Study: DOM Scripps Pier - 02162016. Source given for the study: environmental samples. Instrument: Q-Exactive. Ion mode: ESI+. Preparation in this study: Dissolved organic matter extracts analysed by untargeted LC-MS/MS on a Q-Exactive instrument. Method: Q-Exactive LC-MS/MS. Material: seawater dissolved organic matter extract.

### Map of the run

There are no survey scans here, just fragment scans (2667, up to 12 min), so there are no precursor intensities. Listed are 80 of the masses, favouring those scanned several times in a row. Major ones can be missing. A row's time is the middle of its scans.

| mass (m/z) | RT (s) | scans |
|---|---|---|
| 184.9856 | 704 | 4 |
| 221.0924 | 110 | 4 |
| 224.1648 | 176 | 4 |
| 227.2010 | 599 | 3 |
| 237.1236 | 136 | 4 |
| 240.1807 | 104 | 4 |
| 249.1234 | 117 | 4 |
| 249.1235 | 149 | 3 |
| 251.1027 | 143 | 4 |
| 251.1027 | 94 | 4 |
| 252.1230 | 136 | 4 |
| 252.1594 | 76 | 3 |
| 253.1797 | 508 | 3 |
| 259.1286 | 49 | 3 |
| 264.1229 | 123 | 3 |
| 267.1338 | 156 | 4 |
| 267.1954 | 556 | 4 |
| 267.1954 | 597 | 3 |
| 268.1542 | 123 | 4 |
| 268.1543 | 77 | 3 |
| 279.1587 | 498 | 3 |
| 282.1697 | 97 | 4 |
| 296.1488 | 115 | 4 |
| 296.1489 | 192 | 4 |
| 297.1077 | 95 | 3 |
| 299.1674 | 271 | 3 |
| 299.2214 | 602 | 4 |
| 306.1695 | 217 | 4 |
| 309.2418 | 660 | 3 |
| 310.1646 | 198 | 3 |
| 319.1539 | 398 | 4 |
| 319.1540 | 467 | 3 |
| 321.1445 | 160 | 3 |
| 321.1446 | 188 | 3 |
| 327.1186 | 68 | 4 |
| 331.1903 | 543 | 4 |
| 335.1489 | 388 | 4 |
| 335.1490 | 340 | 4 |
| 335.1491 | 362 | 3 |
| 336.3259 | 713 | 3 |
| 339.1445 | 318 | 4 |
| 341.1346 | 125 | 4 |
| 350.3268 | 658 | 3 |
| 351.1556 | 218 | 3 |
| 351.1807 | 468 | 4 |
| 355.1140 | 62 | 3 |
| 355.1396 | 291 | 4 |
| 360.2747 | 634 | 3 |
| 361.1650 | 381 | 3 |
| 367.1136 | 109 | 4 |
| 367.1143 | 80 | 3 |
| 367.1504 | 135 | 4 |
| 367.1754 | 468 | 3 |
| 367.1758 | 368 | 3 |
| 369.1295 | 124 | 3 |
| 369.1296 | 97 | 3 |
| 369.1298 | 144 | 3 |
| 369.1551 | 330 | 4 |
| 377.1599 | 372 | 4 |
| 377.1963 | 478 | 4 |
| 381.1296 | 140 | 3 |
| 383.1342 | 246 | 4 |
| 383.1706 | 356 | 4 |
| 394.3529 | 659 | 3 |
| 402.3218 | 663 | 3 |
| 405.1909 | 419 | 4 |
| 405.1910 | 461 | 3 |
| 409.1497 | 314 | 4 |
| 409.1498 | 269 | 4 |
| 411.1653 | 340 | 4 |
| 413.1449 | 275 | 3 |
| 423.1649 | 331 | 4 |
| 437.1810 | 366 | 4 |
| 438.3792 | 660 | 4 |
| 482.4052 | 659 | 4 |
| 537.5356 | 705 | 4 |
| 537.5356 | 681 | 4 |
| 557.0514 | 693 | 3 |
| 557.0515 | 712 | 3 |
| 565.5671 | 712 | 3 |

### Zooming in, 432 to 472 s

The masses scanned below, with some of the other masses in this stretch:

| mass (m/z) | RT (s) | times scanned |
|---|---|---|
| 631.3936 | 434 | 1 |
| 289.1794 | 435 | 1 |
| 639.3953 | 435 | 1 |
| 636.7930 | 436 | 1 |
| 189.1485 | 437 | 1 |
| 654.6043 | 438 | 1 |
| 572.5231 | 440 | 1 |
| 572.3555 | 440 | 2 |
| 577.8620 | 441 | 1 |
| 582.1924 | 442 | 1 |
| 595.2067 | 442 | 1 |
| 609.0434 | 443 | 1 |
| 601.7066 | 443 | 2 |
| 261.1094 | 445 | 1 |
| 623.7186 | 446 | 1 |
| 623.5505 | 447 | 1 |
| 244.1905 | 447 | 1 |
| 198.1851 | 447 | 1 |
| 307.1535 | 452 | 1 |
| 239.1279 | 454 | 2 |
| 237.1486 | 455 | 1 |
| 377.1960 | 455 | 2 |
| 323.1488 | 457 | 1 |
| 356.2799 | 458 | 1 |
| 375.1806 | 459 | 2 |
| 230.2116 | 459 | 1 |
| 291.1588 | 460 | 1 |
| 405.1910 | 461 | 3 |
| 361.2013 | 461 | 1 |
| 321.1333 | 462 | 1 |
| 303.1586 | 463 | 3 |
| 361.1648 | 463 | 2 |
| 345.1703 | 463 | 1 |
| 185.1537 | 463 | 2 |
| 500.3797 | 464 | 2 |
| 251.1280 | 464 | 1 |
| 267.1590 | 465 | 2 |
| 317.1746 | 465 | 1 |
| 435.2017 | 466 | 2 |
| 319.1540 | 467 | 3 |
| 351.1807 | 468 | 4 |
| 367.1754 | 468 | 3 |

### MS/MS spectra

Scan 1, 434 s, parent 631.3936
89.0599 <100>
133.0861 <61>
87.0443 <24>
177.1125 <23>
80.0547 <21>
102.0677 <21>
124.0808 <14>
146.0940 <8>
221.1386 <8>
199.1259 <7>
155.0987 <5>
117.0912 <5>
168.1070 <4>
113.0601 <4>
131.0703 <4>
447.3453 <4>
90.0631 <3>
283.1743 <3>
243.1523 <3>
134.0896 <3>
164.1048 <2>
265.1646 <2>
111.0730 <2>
Ion C29H59O14+, likely [M+H]+ of C29H58O14; structure open.
Peaks: 87.0443 C4H7O2+; 89.0599 C4H9O2+; 117.0912 C6H13O2+; 133.0861 C6H13O3+; 177.1125 C8H17O4+; 221.1386 C10H21O5+

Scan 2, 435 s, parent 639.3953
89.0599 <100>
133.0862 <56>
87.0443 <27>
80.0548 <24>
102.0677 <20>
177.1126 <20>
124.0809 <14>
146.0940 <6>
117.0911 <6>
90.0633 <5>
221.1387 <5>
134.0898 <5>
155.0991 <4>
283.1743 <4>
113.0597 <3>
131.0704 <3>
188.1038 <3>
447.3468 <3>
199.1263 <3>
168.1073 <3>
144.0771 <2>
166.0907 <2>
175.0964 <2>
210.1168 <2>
Small ions: 133.0862 C6H13O3+, 117.0911 C6H13O2+, 89.0599 C4H9O2+, 87.0443 C4H7O2+. Often a marker: 133.0862 (polyethylene glycol unit), 89.0599 (polyethylene glycol unit); isomers are possible. Formula: undetermined. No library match.

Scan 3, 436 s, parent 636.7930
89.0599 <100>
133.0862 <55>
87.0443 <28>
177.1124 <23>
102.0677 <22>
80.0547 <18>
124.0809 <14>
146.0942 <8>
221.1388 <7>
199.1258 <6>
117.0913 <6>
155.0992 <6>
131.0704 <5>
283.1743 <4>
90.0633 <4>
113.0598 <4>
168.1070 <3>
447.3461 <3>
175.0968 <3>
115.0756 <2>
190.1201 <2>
Small ions: 133.0862 C6H13O3+, 117.0913 C6H13O2+, 89.0599 C4H9O2+, 87.0443 C4H7O2+. Often a marker: 133.0862 (polyethylene glycol unit), 89.0599 (polyethylene glycol unit); isomers are possible. Formula: undetermined. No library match.

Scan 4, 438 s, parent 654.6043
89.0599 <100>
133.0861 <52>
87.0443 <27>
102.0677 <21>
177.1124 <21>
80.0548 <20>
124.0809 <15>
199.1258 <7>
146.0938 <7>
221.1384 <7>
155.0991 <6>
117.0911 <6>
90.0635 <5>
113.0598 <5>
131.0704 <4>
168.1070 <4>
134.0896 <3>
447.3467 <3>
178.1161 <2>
Small ions: 133.0861 C6H13O3+, 117.0911 C6H13O2+, 89.0599 C4H9O2+, 87.0443 C4H7O2+. Often a marker: 133.0861 (polyethylene glycol unit), 89.0599 (polyethylene glycol unit); isomers are possible. Formula: undetermined. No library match.

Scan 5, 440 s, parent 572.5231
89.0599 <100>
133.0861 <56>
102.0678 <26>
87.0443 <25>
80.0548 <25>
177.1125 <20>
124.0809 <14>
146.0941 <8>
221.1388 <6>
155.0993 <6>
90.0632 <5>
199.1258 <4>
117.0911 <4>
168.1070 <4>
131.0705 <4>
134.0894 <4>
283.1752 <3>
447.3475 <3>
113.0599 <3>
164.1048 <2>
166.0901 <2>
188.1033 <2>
Small ions: 133.0861 C6H13O3+, 89.0599 C4H9O2+, 87.0443 C4H7O2+. Often a marker: 133.0861 (polyethylene glycol unit), 89.0599 (polyethylene glycol unit); isomers are possible. Formula: undetermined. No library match.

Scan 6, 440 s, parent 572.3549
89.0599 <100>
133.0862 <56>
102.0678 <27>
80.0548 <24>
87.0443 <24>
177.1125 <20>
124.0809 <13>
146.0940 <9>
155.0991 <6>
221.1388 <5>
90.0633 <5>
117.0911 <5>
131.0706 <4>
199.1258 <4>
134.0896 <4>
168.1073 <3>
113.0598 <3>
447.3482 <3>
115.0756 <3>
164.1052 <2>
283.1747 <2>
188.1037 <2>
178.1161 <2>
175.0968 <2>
Small ions: 133.0862 C6H13O3+, 89.0599 C4H9O2+, 87.0443 C4H7O2+. Often a marker: 133.0862 (polyethylene glycol unit), 89.0599 (polyethylene glycol unit); isomers are possible. Formula: undetermined. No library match.

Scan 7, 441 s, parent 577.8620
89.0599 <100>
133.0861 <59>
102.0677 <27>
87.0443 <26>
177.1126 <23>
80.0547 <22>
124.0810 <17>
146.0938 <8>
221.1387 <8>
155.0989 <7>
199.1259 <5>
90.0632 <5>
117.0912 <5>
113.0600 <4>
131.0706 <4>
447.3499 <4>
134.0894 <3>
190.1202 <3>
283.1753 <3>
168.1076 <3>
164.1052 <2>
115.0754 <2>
Small ions: 133.0861 C6H13O3+, 89.0599 C4H9O2+, 87.0443 C4H7O2+. Often a marker: 133.0861 (polyethylene glycol unit), 89.0599 (polyethylene glycol unit); isomers are possible. Formula: undetermined. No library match.

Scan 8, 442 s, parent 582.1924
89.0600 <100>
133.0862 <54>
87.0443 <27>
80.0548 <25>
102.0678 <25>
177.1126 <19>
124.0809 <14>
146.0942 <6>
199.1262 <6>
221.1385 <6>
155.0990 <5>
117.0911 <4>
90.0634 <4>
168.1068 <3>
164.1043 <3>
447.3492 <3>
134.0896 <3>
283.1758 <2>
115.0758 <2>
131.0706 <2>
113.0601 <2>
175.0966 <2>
Small ions: 133.0862 C6H13O3+, 89.0600 C4H9O2+, 87.0443 C4H7O2+. Often a marker: 133.0862 (polyethylene glycol unit), 89.0600 (polyethylene glycol unit); isomers are possible. Formula: undetermined. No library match.

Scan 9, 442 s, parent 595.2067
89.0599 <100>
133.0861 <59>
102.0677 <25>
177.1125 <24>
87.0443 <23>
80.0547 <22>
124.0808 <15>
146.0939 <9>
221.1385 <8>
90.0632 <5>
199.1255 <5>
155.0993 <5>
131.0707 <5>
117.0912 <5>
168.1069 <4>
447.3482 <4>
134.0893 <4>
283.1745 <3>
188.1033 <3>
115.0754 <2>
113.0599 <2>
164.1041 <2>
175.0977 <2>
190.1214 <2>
Small ions: 133.0861 C6H13O3+, 89.0599 C4H9O2+, 87.0443 C4H7O2+. Often a marker: 133.0861 (polyethylene glycol unit), 89.0599 (polyethylene glycol unit); isomers are possible. Formula: undetermined. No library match.

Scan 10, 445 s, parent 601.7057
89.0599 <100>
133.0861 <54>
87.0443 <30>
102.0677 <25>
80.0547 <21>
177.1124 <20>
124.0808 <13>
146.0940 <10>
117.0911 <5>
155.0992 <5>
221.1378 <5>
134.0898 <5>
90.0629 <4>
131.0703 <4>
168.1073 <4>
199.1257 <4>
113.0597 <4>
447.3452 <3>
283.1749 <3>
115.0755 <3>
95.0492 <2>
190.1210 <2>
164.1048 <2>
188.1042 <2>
Small ions: 133.0861 C6H13O3+, 117.0911 C6H13O2+, 89.0599 C4H9O2+, 87.0443 C4H7O2+. Often a marker: 133.0861 (polyethylene glycol unit), 89.0599 (polyethylene glycol unit); isomers are possible. Formula: undetermined. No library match.

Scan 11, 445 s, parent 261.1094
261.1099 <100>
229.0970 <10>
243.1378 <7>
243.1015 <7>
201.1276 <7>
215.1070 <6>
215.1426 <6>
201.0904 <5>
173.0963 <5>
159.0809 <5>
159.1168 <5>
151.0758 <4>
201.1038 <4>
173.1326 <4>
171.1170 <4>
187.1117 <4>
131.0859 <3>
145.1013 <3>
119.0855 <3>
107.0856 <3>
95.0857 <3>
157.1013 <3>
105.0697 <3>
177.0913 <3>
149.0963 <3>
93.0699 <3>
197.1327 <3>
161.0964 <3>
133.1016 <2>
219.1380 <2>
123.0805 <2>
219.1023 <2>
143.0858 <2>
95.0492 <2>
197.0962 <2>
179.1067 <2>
Ion C13H18NaO4+, likely [M+Na]+ of C13H18O4; structure open.
Peaks: 93.0699 C7H9+; 95.0492 C6H7O+; 95.0857 C7H11+; 105.0697 C8H9+; 107.0856 C8H11+; 119.0855 C9H11+; 123.0805 C8H11O+; 131.0859 C10H11+; 133.1016 C10H13+; 143.0858 C11H11+; 145.1013 C11H13+; 149.0963 C10H13O+; 151.0758 C9H11O2+; 157.1013 C12H13+; 159.0809 C11H11O+; 159.1168 C12H15+; 161.0964 C11H13O+; 173.0963 C12H13O+; 177.0913 C11H13O2+ (C2H5NaO2 lost); 179.1067 C11H15O2+ (C2H3NaO2 lost); 187.1117 C13H15O+; 201.0904 C13H13O2+; 219.1023 C13H15O3+; 261.1099 precursor

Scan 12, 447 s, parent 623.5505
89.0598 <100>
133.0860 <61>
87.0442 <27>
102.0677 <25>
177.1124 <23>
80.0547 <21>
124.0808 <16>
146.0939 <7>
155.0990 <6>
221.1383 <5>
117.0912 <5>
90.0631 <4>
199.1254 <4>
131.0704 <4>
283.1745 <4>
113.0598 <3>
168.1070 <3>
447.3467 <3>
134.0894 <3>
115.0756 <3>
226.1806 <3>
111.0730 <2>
Small ions: 133.0860 C6H13O3+, 117.0912 C6H13O2+, 89.0598 C4H9O2+, 87.0442 C4H7O2+. Often a marker: 133.0860 (polyethylene glycol unit), 89.0598 (polyethylene glycol unit); isomers are possible. Formula: undetermined. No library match.

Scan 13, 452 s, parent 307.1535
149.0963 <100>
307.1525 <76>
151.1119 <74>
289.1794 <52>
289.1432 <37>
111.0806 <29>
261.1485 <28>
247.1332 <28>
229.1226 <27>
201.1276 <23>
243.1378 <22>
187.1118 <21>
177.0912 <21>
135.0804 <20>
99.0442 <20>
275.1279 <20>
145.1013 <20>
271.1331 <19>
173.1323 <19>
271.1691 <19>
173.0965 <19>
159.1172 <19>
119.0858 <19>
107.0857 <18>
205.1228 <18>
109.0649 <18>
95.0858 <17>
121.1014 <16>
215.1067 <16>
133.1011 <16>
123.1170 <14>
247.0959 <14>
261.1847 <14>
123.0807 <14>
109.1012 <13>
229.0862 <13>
Precursor loses H2O to 289.1432, CH2O2 to 261.1485, C2H4O2 to 247.1332, CH2O2 + H2O to 243.1378. Small ions: 173.1323 C13H17+, 159.1172 C12H15+, 151.1119 C10H15O+, 149.0963 C10H13O+, 145.1013 C11H13+, 135.0804 C9H11O+, 133.1011 C10H13+, 123.1170 C9H15+, 123.0807 C8H11O+, 121.1014 C9H13+, 119.0858 C9H11+, 111.0806 C7H11O+, 109.1012 C8H13+, 109.0649 C7H9O+, 107.0857 C8H11+, 99.0442 C5H7O2+, 95.0858 C7H11+. Formula: undetermined. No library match.

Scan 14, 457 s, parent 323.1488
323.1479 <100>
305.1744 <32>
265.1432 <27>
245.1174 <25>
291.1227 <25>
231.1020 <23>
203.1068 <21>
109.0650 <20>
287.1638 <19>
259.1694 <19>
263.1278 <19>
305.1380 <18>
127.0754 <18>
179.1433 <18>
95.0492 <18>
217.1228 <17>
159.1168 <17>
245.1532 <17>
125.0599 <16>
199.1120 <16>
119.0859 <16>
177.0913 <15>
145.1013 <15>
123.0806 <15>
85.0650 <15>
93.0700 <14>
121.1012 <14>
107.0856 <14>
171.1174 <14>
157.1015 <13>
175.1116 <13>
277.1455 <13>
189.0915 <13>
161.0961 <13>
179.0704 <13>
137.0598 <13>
The ion is C17H23O6+.
Peaks: 85.0650 C5H9O+; 93.0700 C7H9+; 95.0492 C6H7O+; 107.0856 C8H11+; 109.0650 C7H9O+; 119.0859 C9H11+; 121.1012 C9H13+; 123.0806 C8H11O+; 125.0599 C7H9O2+; 127.0754 C7H11O2+; 137.0598 C8H9O2+; 145.1013 C11H13+; 157.1015 C12H13+; 159.1168 C12H15+; 161.0961 C11H13O+; 171.1174 C13H15+; 175.1116 C12H15O+; 177.0913 C11H13O2+; 179.0704 C10H11O3+; 179.1433 C12H19O+; 189.0915 C12H13O2+; 199.1120 C14H15O+; 203.1068 C13H15O2+; 217.1228 C14H17O2+; 231.1020 C14H15O3+ (C3H8O3 lost); 245.1174 C15H17O3+ (C2H6O3 lost); 245.1532 C16H21O2+ (CH2O4 lost); 263.1278 C15H19O4+ (C2H4O2 lost); 265.1432 C15H21O4+ (C2H2O2 lost); 291.1227 C16H19O5+ (CH4O lost); 305.1380 C17H21O5+ (H2O lost); 323.1479 precursor

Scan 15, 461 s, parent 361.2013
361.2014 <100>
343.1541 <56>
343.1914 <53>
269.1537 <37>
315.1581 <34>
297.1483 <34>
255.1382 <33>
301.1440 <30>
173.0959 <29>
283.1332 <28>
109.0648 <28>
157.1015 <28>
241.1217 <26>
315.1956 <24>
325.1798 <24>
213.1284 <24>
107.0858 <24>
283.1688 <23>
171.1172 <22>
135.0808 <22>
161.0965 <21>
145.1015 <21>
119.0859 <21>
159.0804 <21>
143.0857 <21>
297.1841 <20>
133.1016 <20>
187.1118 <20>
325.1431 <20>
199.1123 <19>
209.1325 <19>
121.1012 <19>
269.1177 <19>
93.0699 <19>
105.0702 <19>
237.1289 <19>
The ion is C21H29O5+.
Peaks: 93.0699 C7H9+; 105.0702 C8H9+; 107.0858 C8H11+; 109.0648 C7H9O+; 119.0859 C9H11+; 121.1012 C9H13+; 133.1016 C10H13+; 135.0808 C9H11O+; 143.0857 C11H11+; 145.1015 C11H13+; 157.1015 C12H13+; 159.0804 C11H11O+; 161.0965 C11H13O+; 171.1172 C13H15+; 173.0959 C12H13O+; 187.1118 C13H15O+; 199.1123 C14H15O+; 209.1325 C16H17+; 213.1284 C15H17O+; 241.1217 C16H17O2+; 255.1382 C17H19O2+; 269.1537 C18H21O2+ (C3H8O3 lost); 283.1332 C18H19O3+; 283.1688 C19H23O2+ (C2H6O3 lost); 297.1483 C19H21O3+; 301.1440 C18H21O4+ (C3H8O lost); 315.1956 C20H27O3+ (CH2O2 lost); 325.1798 C21H25O3+ (2 H2O lost); 343.1914 C21H27O4+ (H2O lost); 361.2014 precursor

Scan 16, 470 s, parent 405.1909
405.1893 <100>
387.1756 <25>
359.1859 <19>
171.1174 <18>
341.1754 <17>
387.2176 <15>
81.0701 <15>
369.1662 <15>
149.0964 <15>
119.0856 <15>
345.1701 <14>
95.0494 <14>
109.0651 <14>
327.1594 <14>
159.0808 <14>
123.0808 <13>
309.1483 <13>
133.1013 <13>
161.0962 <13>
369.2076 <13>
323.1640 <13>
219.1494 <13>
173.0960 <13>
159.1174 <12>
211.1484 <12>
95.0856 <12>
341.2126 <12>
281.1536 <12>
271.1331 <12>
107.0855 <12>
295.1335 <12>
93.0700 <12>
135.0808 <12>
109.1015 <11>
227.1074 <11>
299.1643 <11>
Ion C22H29O7+, likely [M+H]+ of C22H28O7; structure open.
Peaks: 81.0701 C6H9+; 93.0700 C7H9+; 95.0494 C6H7O+; 95.0856 C7H11+; 107.0855 C8H11+; 109.0651 C7H9O+; 109.1015 C8H13+; 119.0856 C9H11+; 123.0808 C8H11O+; 133.1013 C10H13+; 135.0808 C9H11O+; 149.0964 C10H13O+; 159.0808 C11H11O+; 159.1174 C12H15+; 161.0962 C11H13O+; 171.1174 C13H15+; 173.0960 C12H13O+; 211.1484 C16H19+; 227.1074 C15H15O2+; 271.1331 C17H19O3+; 281.1536 C19H21O2+; 295.1335 C19H19O3+; 299.1643 C19H23O3+; 309.1483 C20H21O3+; 323.1640 C21H23O3+; 327.1594 C20H23O4+ (C2H6O3 lost); 341.1754 C21H25O4+ (CH2O2 + H2O lost); 345.1701 C20H25O5+ (C2H4O2 lost); 359.1859 C21H27O5+ (CH2O2 lost); 405.1893 precursor

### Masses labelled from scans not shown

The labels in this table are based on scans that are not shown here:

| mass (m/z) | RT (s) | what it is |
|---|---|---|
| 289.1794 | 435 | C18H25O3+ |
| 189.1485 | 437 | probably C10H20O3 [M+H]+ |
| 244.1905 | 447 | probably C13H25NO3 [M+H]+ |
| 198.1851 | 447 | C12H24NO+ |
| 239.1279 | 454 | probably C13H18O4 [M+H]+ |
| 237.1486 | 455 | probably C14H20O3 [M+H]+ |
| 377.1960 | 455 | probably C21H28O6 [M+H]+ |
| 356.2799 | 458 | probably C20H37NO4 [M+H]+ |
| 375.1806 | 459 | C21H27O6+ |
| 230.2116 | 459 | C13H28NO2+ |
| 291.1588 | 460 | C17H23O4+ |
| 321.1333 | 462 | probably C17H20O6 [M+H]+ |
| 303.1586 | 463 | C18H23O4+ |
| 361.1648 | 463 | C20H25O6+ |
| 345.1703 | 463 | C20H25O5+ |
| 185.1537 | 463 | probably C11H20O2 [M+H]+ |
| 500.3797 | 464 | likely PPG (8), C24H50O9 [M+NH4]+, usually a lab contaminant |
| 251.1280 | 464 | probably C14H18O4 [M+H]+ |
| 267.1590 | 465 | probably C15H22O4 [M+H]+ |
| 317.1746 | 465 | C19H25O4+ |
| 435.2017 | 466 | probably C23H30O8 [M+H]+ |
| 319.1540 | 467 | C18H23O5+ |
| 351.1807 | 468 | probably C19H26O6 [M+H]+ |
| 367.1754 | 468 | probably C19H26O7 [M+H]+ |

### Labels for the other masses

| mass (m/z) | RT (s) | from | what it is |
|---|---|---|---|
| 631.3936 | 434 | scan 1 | probably C29H58O14 [M+H]+ |
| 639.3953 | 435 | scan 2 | no label |
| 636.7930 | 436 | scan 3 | no label |
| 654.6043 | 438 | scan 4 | no label |
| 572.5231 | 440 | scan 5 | no label |
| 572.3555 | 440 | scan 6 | no label |
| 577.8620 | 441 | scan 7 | no label |
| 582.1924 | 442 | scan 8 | no label |
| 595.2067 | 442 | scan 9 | no label |
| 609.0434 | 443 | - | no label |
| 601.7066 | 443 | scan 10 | no label |
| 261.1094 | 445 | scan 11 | probably C13H18O4 [M+Na]+ |
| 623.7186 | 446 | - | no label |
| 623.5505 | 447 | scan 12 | no label |
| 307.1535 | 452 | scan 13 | no label |
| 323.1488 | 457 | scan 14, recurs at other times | C17H23O6+ (perhaps background, or a peak's tail) |
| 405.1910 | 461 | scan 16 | probably C22H28O7 [M+H]+ |
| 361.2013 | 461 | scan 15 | C21H29O5+ |